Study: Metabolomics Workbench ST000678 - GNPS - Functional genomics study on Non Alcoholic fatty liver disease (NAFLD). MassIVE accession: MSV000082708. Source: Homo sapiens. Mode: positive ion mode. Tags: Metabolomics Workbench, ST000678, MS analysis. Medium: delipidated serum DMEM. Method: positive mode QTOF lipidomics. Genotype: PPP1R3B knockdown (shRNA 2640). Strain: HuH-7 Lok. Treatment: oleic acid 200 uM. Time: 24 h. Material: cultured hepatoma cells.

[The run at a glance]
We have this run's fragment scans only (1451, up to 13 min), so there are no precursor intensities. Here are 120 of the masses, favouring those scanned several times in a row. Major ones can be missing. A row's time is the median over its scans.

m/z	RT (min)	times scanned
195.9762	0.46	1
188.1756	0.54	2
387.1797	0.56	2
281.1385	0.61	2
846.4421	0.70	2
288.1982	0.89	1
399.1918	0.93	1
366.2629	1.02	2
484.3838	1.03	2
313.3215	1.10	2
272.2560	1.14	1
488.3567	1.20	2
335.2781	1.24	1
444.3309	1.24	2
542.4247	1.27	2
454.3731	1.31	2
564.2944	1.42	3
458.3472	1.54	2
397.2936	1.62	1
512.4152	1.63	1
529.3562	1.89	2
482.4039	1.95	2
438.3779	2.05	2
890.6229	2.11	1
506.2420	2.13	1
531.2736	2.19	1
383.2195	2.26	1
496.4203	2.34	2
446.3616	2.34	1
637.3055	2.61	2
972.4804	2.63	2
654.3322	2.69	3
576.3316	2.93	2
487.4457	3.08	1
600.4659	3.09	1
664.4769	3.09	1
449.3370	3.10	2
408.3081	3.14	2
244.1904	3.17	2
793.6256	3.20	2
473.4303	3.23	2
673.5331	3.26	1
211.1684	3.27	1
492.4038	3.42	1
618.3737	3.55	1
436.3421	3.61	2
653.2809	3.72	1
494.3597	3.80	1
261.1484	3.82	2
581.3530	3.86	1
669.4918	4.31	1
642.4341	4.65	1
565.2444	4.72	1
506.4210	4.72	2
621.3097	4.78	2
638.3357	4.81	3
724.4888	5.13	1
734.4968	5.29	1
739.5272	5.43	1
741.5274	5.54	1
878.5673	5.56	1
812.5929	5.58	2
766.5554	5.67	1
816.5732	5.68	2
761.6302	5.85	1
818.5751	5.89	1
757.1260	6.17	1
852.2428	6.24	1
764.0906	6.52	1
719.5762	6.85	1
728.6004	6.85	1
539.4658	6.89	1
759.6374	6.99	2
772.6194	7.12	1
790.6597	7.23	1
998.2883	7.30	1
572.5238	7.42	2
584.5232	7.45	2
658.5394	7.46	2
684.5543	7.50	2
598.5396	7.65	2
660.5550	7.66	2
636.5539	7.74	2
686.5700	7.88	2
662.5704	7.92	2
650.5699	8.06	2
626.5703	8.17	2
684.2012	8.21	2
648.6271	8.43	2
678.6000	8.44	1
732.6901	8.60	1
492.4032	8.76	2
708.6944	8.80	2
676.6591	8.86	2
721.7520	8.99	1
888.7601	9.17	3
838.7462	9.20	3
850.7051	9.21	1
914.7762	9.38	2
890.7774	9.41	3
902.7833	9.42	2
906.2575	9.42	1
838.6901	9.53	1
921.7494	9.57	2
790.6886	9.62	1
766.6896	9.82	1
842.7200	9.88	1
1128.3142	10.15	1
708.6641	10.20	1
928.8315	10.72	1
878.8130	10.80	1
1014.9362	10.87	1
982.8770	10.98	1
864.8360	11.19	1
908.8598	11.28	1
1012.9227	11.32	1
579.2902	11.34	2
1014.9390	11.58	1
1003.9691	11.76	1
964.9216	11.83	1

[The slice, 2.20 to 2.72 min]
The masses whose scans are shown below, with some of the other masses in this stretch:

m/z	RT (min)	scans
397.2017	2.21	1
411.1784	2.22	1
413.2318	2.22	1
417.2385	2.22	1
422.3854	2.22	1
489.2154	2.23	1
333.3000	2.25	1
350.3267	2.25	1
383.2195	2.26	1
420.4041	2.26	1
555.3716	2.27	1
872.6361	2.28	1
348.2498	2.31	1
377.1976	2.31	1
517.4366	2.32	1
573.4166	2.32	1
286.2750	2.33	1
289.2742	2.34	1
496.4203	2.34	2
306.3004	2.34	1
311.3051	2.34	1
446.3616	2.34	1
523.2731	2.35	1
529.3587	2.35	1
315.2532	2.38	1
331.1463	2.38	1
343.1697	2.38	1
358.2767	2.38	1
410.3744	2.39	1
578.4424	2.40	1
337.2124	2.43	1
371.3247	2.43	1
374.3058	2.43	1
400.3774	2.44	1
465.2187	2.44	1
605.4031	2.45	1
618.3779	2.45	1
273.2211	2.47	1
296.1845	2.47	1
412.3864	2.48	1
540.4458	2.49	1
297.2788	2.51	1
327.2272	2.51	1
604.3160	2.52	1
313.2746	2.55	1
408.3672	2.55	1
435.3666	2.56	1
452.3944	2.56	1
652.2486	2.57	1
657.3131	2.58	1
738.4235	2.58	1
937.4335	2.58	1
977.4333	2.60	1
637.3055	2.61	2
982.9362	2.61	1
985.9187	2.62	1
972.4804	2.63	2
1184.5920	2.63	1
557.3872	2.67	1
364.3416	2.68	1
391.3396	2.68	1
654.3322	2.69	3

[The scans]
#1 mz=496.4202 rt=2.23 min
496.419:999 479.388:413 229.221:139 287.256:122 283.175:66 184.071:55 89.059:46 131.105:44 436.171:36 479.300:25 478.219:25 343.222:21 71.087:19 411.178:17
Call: Best ion formula, uncertain: C26H58NO7+.

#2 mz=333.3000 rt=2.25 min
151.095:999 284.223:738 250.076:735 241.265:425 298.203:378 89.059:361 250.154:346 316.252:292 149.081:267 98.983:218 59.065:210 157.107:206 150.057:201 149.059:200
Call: The ion is C19H41O4+. This ion alone may not settle the call.

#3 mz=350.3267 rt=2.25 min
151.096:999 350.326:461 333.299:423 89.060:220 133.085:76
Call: [M+NH4]+ of C19H40O4; a weak lead is 2-[2-(2-tridecoxyethoxy)ethoxy]ethanol, CCCCCCCCCCCCCOCCOCCOCCO or something close to it.
Peak formulas, by exact mass:
350.326 precursor
333.299 C19H41O4+ (loss of NH3)
151.096 C6H15O4+

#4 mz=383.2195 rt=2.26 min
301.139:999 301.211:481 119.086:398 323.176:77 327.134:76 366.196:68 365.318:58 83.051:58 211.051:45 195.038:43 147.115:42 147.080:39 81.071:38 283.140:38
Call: Best ion formula, uncertain: C22H32NaO4+. This scan alone may not settle the call.
Peak formulas, by exact mass:
301.139 C16H22NaO4+ (loss of C6H10)
119.086 C9H11+
Ranked candidates for C22H32O4 [M+Na]+:
Iloprost, CC#CCC(C)C(O)C=CC1C(O)CC2CC(=CCCCC(=O)O)CC21 0.31
other 0.69

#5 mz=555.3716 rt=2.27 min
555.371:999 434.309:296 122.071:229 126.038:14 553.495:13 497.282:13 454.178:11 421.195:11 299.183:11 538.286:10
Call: Best ion formula, uncertain: C32H51N4O2S+.
Peak formulas, by exact mass:
555.371 precursor
434.309 C26H44NO2S+
126.038 C6H8NS+
122.071 C6H8N3+
Ranked candidates for C32H51N4O2S [M]+:
CCCCCC=CCC=CCCCCCCCCCC(=O)OCCc1sc[n+](Cc2cnc(C)nc2N)c1C (in silico) 0.11
CCCCCC=CCC=CCCCCCCCCCC(=O)Nc1nc(C)ncc1C[n+]1csc(CCO)c1C (in silico) 0.04
other 0.85

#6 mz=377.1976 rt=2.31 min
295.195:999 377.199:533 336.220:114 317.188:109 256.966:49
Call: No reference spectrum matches. Candidate ion formulas, none certain: C20H30N2O3P+ 0.10.

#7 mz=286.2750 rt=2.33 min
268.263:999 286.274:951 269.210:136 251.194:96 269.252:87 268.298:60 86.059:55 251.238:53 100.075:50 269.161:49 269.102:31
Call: Ion C17H36NO2+, likely [M+H]+ of C17H35NO2; structure open.
Peak formulas, by exact mass:
286.274 precursor
268.263 C17H34NO+ (loss of H2O)
251.238 C17H31O+ (loss of H2O + NH3)
100.075 C5H10NO+

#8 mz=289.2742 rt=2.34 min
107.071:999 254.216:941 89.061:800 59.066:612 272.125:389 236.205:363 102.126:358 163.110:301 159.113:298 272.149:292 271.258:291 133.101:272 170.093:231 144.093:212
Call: Best ion formula, uncertain: C17H37O3+. This scan alone may not settle the call.

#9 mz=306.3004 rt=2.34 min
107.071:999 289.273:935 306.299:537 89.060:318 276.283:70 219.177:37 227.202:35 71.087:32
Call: Ion C17H40NO3+, likely [M+NH4]+ of C17H36O3; structure open.
Peak formulas, by exact mass:
306.299 precursor
289.273 C17H37O3+ (loss of NH3)
107.071 C4H11O3+
Ranked candidates for C17H36O3 [M+NH4]+:
2-(2-tridecoxyethoxy)ethanol, CCCCCCCCCCCCCOCCOCCO 0.44
2-[2-(11-methyldodecoxy)ethoxy]ethanol, CC(C)CCCCCCCCCCOCCOCCO 0.03
other 0.53

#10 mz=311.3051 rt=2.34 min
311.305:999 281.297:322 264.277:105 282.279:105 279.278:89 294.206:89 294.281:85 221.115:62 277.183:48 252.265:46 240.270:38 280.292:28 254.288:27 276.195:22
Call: Best ion formula, uncertain: C19H39N2O+.
Peak formulas, by exact mass:
311.305 precursor
294.281 C19H36NO+ (loss of NH3)
282.279 C18H36NO+ (loss of CH3N)
281.297 C18H37N2+ (loss of CH2O)
279.278 C18H35N2+ (loss of CH4O)
240.270 C16H34N+ (loss of C3H5NO)

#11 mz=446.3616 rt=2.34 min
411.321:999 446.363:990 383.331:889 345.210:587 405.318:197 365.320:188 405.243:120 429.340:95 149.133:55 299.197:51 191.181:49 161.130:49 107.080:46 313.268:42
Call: Best ion formula, uncertain: C28H48NO3+. This scan alone may not settle the call.

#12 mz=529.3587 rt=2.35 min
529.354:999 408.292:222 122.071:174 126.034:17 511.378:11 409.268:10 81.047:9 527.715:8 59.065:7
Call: Ion C30H49N4O2S+, likely [M]+ of C30H49N4O2S; structure open. Class: Diazines.
Peak formulas, by exact mass:
529.354 precursor
409.268 C26H37N2S+
122.071 C6H8N3+
Ranked candidates for C30H49N4O2S [M]+:
CCCCCCCCC=CCCCCCCCC(=O)OCCc1sc[n+](Cc2cnc(C)nc2N)c1C (in silico) 0.14
other 0.86

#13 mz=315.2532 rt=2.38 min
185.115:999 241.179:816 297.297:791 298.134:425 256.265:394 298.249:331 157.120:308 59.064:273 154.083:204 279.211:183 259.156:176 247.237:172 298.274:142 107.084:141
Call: Ion C18H35O4+, likely [M+H]+ of C18H34O4; structure open.

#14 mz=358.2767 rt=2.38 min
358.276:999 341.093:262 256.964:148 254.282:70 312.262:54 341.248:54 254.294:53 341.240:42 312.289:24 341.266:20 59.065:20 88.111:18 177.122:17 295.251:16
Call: Best ion formula, uncertain: C20H40NO2S+.

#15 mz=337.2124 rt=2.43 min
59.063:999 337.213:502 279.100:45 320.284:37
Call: Best ion formula, uncertain: C18H29N2O4+. This ion alone may not settle the call.

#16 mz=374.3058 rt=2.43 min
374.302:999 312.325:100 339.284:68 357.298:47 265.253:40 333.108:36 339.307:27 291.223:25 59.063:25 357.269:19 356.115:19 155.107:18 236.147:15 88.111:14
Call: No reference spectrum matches. Formula: undetermined. Small ions: 155.107 C9H15O2+, 88.111 C5H14N+.

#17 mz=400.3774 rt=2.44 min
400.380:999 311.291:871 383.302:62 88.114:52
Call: Best ion formula, uncertain: C24H50NO3+. This scan alone may not settle the call.

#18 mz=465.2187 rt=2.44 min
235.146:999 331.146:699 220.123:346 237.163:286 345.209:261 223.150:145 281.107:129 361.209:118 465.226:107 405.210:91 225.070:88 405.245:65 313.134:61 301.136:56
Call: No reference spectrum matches. Candidate ion formulas, none certain: C27H33N2O3S+ 0.24.

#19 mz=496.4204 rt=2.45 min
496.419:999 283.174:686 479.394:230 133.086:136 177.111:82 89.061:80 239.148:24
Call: Ion C26H58NO7+, likely [M+NH4]+ of C26H54O7; structure open.
Peak formulas, by exact mass:
496.419 precursor
479.394 C26H55O7+ (loss of NH3)
283.174 C12H27O7+

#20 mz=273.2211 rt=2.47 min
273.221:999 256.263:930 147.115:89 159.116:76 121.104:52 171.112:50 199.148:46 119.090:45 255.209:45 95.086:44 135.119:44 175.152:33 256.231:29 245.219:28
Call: Best ion formula, uncertain: C19H29O+.

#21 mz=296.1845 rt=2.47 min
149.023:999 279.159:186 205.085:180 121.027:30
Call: Likely Dibutyl phthalate, CCCCOC(=O)c1ccccc1C(=O)OCCCC or a close isomer (C16H22O4, [M+NH4]+). Class: Benzene and substituted derivatives.
Peak formulas, by exact mass:
279.159 C16H23O4+ (loss of NH3)
149.023 C8H5O3+
Ranked candidates for C16H22O4 [M+NH4]+:
Dibutyl phthalate, CCCCOC(=O)c1ccccc1C(=O)OCCCC 0.45
Diisobutyl phthalate, CC(C)COC(=O)c1ccccc1C(=O)OCC(C)C 0.03
other 0.52

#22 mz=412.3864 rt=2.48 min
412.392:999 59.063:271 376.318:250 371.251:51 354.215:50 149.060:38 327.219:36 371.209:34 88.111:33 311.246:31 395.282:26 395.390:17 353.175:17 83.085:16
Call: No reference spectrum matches. Formula: undetermined. Small ions: 88.111 C5H14N+, 83.085 C6H11+.

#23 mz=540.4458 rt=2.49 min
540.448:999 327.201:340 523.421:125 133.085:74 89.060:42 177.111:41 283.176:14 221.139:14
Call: Ion C28H62NO8+, likely [M+NH4]+ of C28H58O8; structure open.
Peak formulas, by exact mass:
540.448 precursor
523.421 C28H59O8+ (loss of NH3)
327.201 C14H31O8+
283.176 C12H27O7+
Ranked candidates for C28H58O8 [M+NH4]+:
CCCCCCCCCCCCCCOCCOCCOCCOCCOCCOCCOCCO 0.26
CCCCCCCCCCCCC(C)OCCOCCOCCOCCOCCOCCOCCO (in silico) 0.06
other 0.68

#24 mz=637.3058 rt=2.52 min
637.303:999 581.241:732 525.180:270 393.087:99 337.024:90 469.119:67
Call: Best ion formula, uncertain: C33H51O8P2+. This ion alone may not settle the call.
Peak formulas, by exact mass:
637.303 precursor
581.241 C29H43O8P2+ (loss of C4H8)
525.180 C25H35O8P2+
469.119 C21H27O8P2+
393.087 C15H23O8P2+

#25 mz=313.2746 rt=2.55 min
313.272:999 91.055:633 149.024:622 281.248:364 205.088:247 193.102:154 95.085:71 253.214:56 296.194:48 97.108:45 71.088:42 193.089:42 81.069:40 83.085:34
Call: Best ion formula, uncertain: C19H37O3+. Possibly formed in the source.
Peak formulas, by exact mass:
313.272 precursor
281.248 C18H33O2+ (loss of CH4O)
95.085 C7H11+
91.055 C7H7+
83.085 C6H11+
81.069 C6H9+

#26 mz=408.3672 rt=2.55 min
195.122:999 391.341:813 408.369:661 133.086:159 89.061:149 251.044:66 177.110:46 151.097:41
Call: [M+NH4]+ of C22H46O5; a weak lead is 2-[2-[2-(2-tetradecoxyethoxy)ethoxy]ethoxy]ethanol, CCCCCCCCCCCCCCOCCOCCOCCOCCO or something close to it. Class: Organooxygen compounds.
Peak formulas, by exact mass:
408.369 precursor
391.341 C22H47O5+ (loss of NH3)
195.122 C8H19O5+
151.097 C6H15O4+

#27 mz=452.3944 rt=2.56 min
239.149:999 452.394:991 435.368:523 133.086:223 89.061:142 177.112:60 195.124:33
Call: Ion C24H54NO6+, likely [M+NH4]+ of C24H50O6; structure open. Class: Organooxygen compounds.
Peak formulas, by exact mass:
452.394 precursor
435.368 C24H51O6+ (loss of NH3)
239.149 C10H23O6+
Ranked candidates for C24H50O6 [M+NH4]+:
CCCCCCCCCCCCCCOCCOCCOCCOCCOCCO 0.43
CCCCCCCCCCCCC(C)OCCOCCOCCOCCOCCO (in silico) 0.05
other 0.52

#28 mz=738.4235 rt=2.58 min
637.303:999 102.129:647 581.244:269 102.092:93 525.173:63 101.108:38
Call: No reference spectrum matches. Candidate ion formulas, none certain: C35H64NO15+ 0.31. Small ions: 102.129 C6H16N+.

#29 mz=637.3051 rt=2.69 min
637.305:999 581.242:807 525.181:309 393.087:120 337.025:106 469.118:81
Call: Best ion formula, uncertain: C33H51O8P2+. This ion alone may not settle the call.
Peak formulas, by exact mass:
637.305 precursor
581.242 C29H43O8P2+ (loss of C4H8)
525.181 C25H35O8P2+
469.118 C21H27O8P2+
393.087 C15H23O8P2+

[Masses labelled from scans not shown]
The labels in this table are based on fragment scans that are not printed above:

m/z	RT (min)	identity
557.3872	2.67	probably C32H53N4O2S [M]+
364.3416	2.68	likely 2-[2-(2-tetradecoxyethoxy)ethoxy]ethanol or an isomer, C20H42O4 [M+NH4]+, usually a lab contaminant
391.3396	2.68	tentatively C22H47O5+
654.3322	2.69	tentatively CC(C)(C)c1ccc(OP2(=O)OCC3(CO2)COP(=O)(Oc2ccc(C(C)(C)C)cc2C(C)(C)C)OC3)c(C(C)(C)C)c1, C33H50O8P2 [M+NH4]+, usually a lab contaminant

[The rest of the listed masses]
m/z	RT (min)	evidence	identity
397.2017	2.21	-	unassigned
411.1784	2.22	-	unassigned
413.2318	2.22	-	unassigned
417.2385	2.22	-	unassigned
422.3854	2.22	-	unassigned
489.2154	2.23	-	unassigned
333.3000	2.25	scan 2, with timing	probably [M+H]+ of the molecule that gives 350.3267 (tentatively 2-[2-(2-tridecoxyethoxy)ethoxy]ethanol or an isomer), usually a lab contaminant
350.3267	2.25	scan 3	tentatively 2-[2-(2-tridecoxyethoxy)ethoxy]ethanol or an isomer, C19H40O4 [M+NH4]+, usually a lab contaminant
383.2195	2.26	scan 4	tentatively C22H32NaO4+
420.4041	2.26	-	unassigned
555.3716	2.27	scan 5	tentatively C32H51N4O2S+
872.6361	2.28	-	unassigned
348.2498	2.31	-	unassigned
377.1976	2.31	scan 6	unassigned
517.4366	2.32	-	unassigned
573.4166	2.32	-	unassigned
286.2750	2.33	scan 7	probably C17H35NO2 [M+H]+
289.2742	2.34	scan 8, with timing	probably [M+H]+ of the molecule that gives 306.3004 (C17H36O3), in a PEG-type series, so probably a contaminant
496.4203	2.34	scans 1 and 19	probably C26H54O7 [M+NH4]+, in a PEG-type series, so probably a contaminant
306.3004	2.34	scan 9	probably C17H36O3 [M+NH4]+, in a PEG-type series, so probably a contaminant
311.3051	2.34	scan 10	tentatively C19H39N2O+
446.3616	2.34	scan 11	tentatively C28H48NO3+
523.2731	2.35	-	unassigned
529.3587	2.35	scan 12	probably C30H49N4O2S [M]+
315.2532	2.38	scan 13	probably C18H34O4 [M+H]+
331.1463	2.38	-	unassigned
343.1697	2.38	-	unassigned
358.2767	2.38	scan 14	tentatively C20H40NO2S+
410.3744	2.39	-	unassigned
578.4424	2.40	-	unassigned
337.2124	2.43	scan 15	tentatively C18H29N2O4+
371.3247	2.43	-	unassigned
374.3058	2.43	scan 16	unassigned
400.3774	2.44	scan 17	tentatively C24H50NO3+
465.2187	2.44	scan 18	unassigned
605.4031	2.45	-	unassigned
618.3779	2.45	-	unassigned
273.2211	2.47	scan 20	tentatively C19H29O+
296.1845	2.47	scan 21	likely Dibutyl phthalate or an isomer, C16H22O4 [M+NH4]+, usually a lab contaminant
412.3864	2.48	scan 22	unassigned
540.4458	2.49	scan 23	probably C28H58O8 [M+NH4]+, in a PEG-type series, so probably a contaminant
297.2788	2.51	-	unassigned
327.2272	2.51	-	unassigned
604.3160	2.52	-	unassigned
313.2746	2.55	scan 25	tentatively C19H37O3+
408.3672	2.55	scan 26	tentatively 2-[2-[2-(2-tetradecoxyethoxy)ethoxy]ethoxy]ethanol or an isomer, C22H46O5 [M+NH4]+, usually a lab contaminant
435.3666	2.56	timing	probably [M+H]+ of the molecule that gives 452.3944 (C24H50O6), in a PEG-type series, so probably a contaminant
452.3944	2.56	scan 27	probably C24H50O6 [M+NH4]+, in a PEG-type series, so probably a contaminant
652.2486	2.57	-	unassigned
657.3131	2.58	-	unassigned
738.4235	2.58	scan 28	unassigned
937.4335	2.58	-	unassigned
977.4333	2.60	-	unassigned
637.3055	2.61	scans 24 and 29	tentatively C33H51O8P2+
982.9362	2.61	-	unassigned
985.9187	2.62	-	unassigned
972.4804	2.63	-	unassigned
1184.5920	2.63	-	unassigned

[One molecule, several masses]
- At 2.25 min, 2 masses probably come from one molecule, tentatively 2-[2-(2-tridecoxyethoxy)ethoxy]ethanol or an isomer (C19H40O4), usually a lab contaminant: 350.3267 [M+NH4]+ and 333.3000 [M+H]+.
- At 2.34 min, 2 masses probably come from one molecule, C17H36O3, in a PEG-type series, so probably a contaminant: 306.3004 [M+NH4]+ and 289.2742 [M+H]+.
- At 2.56 min, 2 masses probably come from one molecule, C24H50O6, in a PEG-type series, so probably a contaminant: 452.3944 [M+NH4]+ and 435.3666 [M+H]+.